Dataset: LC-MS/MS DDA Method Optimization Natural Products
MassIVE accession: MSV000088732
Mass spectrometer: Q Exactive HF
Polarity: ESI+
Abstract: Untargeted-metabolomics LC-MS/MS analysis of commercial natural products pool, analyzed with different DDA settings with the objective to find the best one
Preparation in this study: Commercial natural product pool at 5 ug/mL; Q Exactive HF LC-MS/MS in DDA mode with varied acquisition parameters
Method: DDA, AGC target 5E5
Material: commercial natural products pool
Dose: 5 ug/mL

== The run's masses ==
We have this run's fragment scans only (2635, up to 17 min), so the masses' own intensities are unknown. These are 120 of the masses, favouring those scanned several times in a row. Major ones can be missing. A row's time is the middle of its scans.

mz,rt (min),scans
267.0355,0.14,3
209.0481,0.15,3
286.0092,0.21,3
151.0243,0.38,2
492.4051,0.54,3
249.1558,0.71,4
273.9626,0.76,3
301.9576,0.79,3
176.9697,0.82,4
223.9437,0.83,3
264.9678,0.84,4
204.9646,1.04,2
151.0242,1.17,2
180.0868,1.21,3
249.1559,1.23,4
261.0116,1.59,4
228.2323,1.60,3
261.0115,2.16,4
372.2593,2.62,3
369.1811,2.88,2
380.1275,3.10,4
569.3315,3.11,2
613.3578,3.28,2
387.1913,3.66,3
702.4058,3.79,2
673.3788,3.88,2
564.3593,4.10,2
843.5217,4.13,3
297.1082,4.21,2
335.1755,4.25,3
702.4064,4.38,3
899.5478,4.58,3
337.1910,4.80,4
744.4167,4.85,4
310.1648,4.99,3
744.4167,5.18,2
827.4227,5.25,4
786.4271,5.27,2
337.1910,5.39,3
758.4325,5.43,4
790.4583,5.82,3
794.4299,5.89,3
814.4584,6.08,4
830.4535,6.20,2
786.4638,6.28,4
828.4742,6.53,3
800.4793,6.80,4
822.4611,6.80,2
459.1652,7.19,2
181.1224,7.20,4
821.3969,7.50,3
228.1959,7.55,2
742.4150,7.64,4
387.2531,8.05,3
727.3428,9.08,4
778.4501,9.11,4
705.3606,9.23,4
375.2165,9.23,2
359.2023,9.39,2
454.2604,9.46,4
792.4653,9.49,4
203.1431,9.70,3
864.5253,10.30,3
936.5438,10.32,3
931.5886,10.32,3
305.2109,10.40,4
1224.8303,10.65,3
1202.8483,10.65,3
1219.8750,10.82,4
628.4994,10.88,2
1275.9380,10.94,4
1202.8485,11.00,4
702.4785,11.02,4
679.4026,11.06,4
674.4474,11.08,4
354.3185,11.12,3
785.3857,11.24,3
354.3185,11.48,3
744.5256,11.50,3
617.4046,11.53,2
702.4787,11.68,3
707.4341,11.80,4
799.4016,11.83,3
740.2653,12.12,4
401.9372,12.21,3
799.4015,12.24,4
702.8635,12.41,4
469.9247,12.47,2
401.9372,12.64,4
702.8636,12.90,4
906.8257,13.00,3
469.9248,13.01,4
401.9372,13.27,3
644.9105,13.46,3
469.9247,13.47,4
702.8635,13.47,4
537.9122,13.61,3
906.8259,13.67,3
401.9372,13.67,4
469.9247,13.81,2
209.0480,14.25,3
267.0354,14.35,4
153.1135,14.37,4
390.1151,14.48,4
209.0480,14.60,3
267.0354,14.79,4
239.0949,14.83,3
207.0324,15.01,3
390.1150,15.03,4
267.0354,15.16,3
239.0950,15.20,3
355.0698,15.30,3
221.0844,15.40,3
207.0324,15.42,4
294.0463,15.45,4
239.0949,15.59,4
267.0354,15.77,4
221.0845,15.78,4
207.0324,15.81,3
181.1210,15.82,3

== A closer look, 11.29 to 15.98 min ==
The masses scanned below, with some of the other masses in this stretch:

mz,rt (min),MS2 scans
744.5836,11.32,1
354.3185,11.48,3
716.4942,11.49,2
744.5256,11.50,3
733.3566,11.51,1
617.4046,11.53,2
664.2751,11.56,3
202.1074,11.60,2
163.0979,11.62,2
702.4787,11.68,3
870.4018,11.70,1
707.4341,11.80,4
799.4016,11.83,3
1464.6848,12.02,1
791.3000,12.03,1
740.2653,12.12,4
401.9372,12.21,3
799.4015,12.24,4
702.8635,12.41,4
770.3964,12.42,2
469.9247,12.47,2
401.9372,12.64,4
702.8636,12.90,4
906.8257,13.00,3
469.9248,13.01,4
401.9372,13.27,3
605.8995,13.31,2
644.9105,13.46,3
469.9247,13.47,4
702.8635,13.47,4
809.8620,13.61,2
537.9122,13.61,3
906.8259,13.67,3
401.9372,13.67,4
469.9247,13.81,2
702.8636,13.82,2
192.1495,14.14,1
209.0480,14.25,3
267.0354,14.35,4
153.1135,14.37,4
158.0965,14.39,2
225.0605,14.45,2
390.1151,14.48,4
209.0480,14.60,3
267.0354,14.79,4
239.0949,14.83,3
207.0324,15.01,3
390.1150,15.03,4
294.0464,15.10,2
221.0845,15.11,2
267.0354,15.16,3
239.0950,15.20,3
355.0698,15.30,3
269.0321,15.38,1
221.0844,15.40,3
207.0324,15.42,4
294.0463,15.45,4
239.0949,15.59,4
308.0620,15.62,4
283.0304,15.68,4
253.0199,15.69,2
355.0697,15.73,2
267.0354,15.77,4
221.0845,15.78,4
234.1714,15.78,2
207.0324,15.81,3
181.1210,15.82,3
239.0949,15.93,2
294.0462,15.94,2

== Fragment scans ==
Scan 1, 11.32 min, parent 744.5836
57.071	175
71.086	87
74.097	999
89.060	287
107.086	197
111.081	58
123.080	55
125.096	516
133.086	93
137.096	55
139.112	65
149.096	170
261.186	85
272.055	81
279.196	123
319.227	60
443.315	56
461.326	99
The ion is C38H82NO12+. A better scan would help confirm this.
Annotated peaks:
  57.071 C4H9+
  71.086 C5H11+
  89.060 C4H9O2+
  107.086 C8H11+
  111.081 C7H11O+
  123.080 C8H11O+
  125.096 C8H13O+
  133.086 C6H13O3+
  137.096 C9H13O+
  139.112 C9H15O+
  149.096 C10H13O+
  261.186 C17H25O2+
  279.196 C17H27O3+
  319.227 C20H31O3+

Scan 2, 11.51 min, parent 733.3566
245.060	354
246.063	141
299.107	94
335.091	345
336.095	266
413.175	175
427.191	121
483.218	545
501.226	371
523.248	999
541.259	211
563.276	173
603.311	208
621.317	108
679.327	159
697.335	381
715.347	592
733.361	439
Losses from the precursor: H2O to 715.347, 2 H2O to 697.335, 3 H2O to 679.327. No formula scored well. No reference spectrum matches.

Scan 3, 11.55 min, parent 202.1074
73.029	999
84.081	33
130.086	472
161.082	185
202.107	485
The ion is C9H16NO4+. Class: Carboxylic acids and derivatives.
Annotated peaks:
  73.029 C3H5O2+
  130.086 C6H12NO2+
  202.107 C9H16NO4+ precursor

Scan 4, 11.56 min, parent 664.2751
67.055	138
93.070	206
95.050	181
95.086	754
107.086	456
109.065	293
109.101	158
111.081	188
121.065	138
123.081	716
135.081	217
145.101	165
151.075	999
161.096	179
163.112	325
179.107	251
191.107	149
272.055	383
The ion is C36H42NO11+.
Annotated peaks:
  67.055 C5H7+
  93.070 C7H9+
  95.050 C6H7O+
  95.086 C7H11+
  107.086 C8H11+
  109.065 C7H9O+
  109.101 C8H13+
  111.081 C7H11O+
  121.065 C8H9O+
  123.081 C8H11O+
  135.081 C9H11O+
  145.101 C11H13+
  151.075 C9H11O2+
  161.096 C11H13O+
  163.112 C11H15O+
  179.107 C11H15O2+
  191.107 C12H15O2+
  272.055 C14H10NO5+

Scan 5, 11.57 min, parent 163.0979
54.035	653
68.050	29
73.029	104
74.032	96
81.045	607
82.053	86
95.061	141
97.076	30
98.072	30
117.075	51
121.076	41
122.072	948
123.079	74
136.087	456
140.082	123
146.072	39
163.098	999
The ion is C8H11N4+.
Annotated peaks:
  54.035 C3H4N+
  81.045 C4H5N2+
  95.061 C5H7N2+
  121.076 C7H9N2+
  122.072 C6H8N3+
  136.087 C7H10N3+
  146.072 C8H8N3+
  163.098 C8H11N4+ precursor

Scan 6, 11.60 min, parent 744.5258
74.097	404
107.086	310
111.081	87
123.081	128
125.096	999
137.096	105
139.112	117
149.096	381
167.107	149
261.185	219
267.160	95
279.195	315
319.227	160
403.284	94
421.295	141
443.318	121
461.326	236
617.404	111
The ion is C40H74NO11+.
Annotated peaks:
  107.086 C8H11+
  111.081 C7H11O+
  123.081 C8H11O+
  125.096 C8H13O+
  137.096 C9H13O+
  139.112 C9H15O+
  149.096 C10H13O+
  167.107 C10H15O2+
  261.185 C17H25O2+
  267.160 C15H23O4+
  279.195 C17H27O3+
  319.227 C20H31O3+
  403.284 C25H39O4+
  421.295 C25H41O5+

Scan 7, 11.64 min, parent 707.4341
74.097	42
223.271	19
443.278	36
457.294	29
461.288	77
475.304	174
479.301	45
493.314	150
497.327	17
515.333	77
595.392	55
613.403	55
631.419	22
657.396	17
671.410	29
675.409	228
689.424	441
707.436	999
Ion C37H64NaO11+, likely [M+Na]+ of C37H64O11; structure open. Class: Fatty Acyls.
Ranked candidates for C37H64O11 [M+Na]+:
  CCC1(C2CCC(CC)(C3OC(C4OC(O)(CO)C(C)CC4C)CC3C)O2)CCC2(CC(O)C(C)C(C(C)C(OC)C(C)C(=O)O)O2)O1: 0.13
  CCC(C(=O)O)C(OC)C(C)C1OC2(CCC(C)(C3CCC(CC)(C4OC(C5OC(O)(CO)C(C)CC5C)CC4C)O3)O2)CC(O)C1C: 0.08
  CCC1(C2OC(C3OC(O)(CO)C(C)CC3C)CC2C)CCC(C2(C)CCC3(CC(OC)C(C)C(C(C)C(OC)C(C)C(=O)O)O3)O2)O1: 0.04
  none of these: 0.75
Annotated peaks:
  443.278 C25H40NaO5+
  457.294 C26H42NaO5+
  461.288 C25H42NaO6+
  475.304 C26H44NaO6+
  479.301 C27H43O7+
  493.314 C26H46NaO7+
  631.419 C35H60NaO8+
  675.409 C36H60NaO10+
  689.424 C37H62NaO10+
  707.436 C37H64NaO11+ precursor

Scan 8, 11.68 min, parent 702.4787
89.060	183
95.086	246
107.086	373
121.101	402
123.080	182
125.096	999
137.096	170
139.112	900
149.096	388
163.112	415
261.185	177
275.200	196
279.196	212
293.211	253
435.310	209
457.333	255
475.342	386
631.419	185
Ion C37H68NO11+, likely [M+NH4]+ of C37H64O11; structure open. Class: Fatty Acyls.
Annotated peaks:
  95.086 C7H11+
  107.086 C8H11+
  121.101 C9H13+
  123.080 C8H11O+
  125.096 C8H13O+
  137.096 C9H13O+
  139.112 C9H15O+
  149.096 C10H13O+
  163.112 C11H15O+
  261.185 C17H25O2+
  275.200 C18H27O2+
  279.196 C17H27O3+
  293.211 C18H29O3+
  435.310 C26H43O5+

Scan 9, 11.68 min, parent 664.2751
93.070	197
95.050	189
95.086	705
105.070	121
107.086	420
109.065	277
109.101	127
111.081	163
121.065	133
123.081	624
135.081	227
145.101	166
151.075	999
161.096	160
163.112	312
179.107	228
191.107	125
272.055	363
The ion is C36H42NO11+.
Annotated peaks:
  93.070 C7H9+
  95.050 C6H7O+
  95.086 C7H11+
  105.070 C8H9+
  107.086 C8H11+
  109.065 C7H9O+
  109.101 C8H13+
  111.081 C7H11O+
  121.065 C8H9O+
  123.081 C8H11O+
  135.081 C9H11O+
  145.101 C11H13+
  151.075 C9H11O2+
  161.096 C11H13O+
  163.112 C11H15O+
  179.107 C11H15O2+
  191.107 C12H15O2+
  272.055 C14H10NO5+

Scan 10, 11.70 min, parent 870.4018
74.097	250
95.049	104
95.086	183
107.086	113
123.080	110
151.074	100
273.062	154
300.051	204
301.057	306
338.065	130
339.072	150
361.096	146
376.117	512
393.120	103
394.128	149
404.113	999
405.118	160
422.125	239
Small ions: 123.080 C8H11O+, 107.086 C8H11+, 95.086 C7H11+, 95.049 C6H7O+. No formula scored well. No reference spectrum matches.

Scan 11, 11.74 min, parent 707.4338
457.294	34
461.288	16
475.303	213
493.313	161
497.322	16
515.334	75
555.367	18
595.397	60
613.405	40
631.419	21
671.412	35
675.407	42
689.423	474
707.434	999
Ion C37H64NaO11+, likely [M+Na]+ of C37H64O11; structure open. Class: Fatty Acyls.
Ranked candidates for C37H64O11 [M+Na]+:
  CCC1(C2CCC(CC)(C3OC(C4OC(O)(CO)C(C)CC4C)CC3C)O2)CCC2(CC(O)C(C)C(C(C)C(OC)C(C)C(=O)O)O2)O1: 0.13
  CCC(C(=O)O)C(OC)C(C)C1OC2(CCC(C)(C3CCC(CC)(C4OC(C5OC(O)(CO)C(C)CC5C)CC4C)O3)O2)CC(O)C1C: 0.08
  CCC1(C2OC(C3OC(O)(CO)C(C)CC3C)CC2C)CCC(C2(C)CCC3(CC(OC)C(C)C(C(C)C(OC)C(C)C(=O)O)O3)O2)O1: 0.04
  none of these: 0.75
Annotated peaks:
  457.294 C26H42NaO5+
  475.303 C26H44NaO6+
  493.313 C26H46NaO7+
  515.334 C29H48NaO6+
  631.419 C35H60NaO8+
  675.407 C36H60NaO10+
  689.423 C37H62NaO10+
  707.434 C37H64NaO11+ precursor

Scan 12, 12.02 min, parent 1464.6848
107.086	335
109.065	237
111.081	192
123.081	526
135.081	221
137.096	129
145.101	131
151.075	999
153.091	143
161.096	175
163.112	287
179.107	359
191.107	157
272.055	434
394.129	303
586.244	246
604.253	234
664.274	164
Small ions: 163.112 C11H15O+, 153.091 C9H13O2+, 145.101 C11H13+, 137.096 C9H13O+, 135.081 C9H11O+, 123.081 C8H11O+, 111.081 C7H11O+, 109.065 C7H9O+, 107.086 C8H11+. No formula scored well. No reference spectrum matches.

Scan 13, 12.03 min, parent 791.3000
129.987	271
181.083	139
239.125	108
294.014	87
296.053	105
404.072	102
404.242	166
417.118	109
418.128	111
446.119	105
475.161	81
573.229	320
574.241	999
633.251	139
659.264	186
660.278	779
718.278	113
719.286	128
No formula scored well. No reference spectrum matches.

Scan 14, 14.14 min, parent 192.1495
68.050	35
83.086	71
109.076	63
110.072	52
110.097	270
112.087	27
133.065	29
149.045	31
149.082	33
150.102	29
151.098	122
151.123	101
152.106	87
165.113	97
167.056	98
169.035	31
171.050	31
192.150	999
Ion formula probably C11H18N3+.
Annotated peaks:
  68.050 C4H6N+
  83.086 C6H11+
  109.076 C6H9N2+
  110.072 C5H8N3+
  110.097 C7H12N+
  112.087 C5H10N3+
  150.102 C8H12N3+
  151.123 C9H15N2+
  192.150 C11H18N3+ precursor

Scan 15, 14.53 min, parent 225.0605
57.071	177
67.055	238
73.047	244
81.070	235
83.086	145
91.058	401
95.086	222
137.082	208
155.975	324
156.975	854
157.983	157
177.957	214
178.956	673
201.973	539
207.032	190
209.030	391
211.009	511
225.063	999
Small ions: 83.086 C6H11+. No formula scored well. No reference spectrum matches.

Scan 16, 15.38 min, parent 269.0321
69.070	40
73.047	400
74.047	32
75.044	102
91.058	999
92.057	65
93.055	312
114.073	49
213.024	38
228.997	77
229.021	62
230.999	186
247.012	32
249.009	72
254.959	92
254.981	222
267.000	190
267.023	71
Small ions: 93.055 C3H9O3+, 75.044 C3H7O2+. No formula scored well. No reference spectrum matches.

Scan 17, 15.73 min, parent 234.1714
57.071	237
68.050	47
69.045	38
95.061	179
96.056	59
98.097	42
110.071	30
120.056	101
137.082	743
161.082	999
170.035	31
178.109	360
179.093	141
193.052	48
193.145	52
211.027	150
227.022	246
Ion C12H20N5+, likely [M+H]+ of C12H19N5; structure open.
Annotated peaks:
  57.071 C4H9+
  68.050 C4H6N+
  95.061 C5H7N2+
  96.056 C4H6N3+
  98.097 C6H12N+
  120.056 C6H6N3+
  137.082 C6H9N4+
  161.082 C8H9N4+
  178.109 C8H12N5+
  193.145 C10H17N4+

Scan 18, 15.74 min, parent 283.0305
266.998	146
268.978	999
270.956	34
Likely inorganic or metal-containing ion.

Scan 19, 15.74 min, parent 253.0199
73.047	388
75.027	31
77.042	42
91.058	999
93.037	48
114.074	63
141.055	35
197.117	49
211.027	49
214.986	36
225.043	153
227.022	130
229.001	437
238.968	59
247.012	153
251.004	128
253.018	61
Reads as iron adduct ion (FeC7H17O4S+).

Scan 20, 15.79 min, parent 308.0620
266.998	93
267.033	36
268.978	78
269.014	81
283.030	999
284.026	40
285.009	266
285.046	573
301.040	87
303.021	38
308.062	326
Likely metal adduct ion.

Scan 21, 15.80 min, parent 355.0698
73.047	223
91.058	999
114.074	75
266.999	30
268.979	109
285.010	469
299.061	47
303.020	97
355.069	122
Likely siloxane background ion.

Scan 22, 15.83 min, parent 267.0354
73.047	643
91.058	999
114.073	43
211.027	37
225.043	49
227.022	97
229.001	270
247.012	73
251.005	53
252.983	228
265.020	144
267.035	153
Likely metal adduct ion. A better scan would help confirm this.

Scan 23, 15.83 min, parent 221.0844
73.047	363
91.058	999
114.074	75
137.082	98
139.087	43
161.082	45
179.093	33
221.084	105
Likely metal adduct ion.

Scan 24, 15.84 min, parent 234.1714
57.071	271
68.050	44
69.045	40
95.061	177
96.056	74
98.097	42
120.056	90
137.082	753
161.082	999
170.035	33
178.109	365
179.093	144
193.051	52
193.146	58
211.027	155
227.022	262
Ion C12H20N5+, likely [M+H]+ of C12H19N5; structure open.
Annotated peaks:
  57.071 C4H9+
  68.050 C4H6N+
  95.061 C5H7N2+
  96.056 C4H6N3+
  98.097 C6H12N+
  120.056 C6H6N3+
  137.082 C6H9N4+
  161.082 C8H9N4+
  178.109 C8H12N5+
  193.146 C10H17N4+

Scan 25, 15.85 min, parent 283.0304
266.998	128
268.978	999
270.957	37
Likely inorganic or metal-containing ion.

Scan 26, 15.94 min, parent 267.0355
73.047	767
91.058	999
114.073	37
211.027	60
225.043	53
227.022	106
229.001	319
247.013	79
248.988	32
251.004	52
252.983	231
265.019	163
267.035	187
Likely metal adduct ion. A better scan would help confirm this.

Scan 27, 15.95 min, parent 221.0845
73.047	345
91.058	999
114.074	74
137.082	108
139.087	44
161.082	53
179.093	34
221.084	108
Likely metal adduct ion.

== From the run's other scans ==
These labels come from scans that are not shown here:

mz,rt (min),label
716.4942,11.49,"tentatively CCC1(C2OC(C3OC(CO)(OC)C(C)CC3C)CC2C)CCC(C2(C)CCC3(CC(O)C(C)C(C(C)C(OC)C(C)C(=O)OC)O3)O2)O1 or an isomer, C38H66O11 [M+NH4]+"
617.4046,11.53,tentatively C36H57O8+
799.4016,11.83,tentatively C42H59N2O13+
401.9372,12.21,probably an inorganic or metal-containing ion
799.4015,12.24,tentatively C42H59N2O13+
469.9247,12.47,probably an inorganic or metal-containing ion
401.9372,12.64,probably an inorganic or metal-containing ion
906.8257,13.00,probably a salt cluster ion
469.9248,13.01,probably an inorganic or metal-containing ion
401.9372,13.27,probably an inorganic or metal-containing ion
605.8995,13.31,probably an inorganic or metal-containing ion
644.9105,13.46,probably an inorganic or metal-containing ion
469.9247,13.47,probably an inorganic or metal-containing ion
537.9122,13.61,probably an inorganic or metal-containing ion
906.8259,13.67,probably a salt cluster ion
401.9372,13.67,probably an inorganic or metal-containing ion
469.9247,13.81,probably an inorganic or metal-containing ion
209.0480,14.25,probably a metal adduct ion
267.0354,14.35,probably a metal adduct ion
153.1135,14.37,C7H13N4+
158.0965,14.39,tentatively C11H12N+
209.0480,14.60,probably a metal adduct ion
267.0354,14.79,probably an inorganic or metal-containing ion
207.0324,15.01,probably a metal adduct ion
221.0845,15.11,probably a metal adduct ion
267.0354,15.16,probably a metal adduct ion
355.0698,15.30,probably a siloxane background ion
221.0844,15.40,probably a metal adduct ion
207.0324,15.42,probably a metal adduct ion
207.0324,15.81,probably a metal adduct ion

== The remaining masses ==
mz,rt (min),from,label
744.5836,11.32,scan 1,probably C38H82NO12+
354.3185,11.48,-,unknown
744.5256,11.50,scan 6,C40H74NO11+
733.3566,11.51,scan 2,unknown
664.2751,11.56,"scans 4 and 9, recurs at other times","C36H42NO11+ (perhaps background, or a peak's tail)"
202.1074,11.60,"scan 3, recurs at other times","C9H16NO4+ (perhaps background, or a peak's tail)"
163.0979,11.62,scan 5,C8H11N4+
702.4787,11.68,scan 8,probably C37H64O11 [M+NH4]+
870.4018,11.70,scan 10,unknown
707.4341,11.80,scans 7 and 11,probably C37H64O11 [M+Na]+
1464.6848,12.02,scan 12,unknown
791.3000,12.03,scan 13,unknown
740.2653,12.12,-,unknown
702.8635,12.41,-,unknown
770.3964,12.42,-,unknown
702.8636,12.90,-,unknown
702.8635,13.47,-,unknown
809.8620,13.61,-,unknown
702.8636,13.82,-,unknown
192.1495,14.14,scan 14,tentatively C11H18N3+
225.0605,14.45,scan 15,unknown
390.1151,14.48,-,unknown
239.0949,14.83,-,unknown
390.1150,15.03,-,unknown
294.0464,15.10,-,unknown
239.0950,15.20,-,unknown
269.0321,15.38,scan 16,unknown
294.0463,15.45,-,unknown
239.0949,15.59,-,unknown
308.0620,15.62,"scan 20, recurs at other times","probably a metal adduct ion (perhaps background, or a peak's tail)"
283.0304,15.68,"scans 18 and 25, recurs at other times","probably an inorganic or metal-containing ion (perhaps background, or a peak's tail)"
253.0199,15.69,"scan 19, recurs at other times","probably an iron adduct ion (perhaps background, or a peak's tail)"
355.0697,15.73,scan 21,probably a siloxane background ion
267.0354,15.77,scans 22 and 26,probably a metal adduct ion
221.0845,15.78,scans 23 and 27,probably a metal adduct ion
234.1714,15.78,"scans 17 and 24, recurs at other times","probably C12H19N5 [M+H]+ (perhaps background, or a peak's tail)"
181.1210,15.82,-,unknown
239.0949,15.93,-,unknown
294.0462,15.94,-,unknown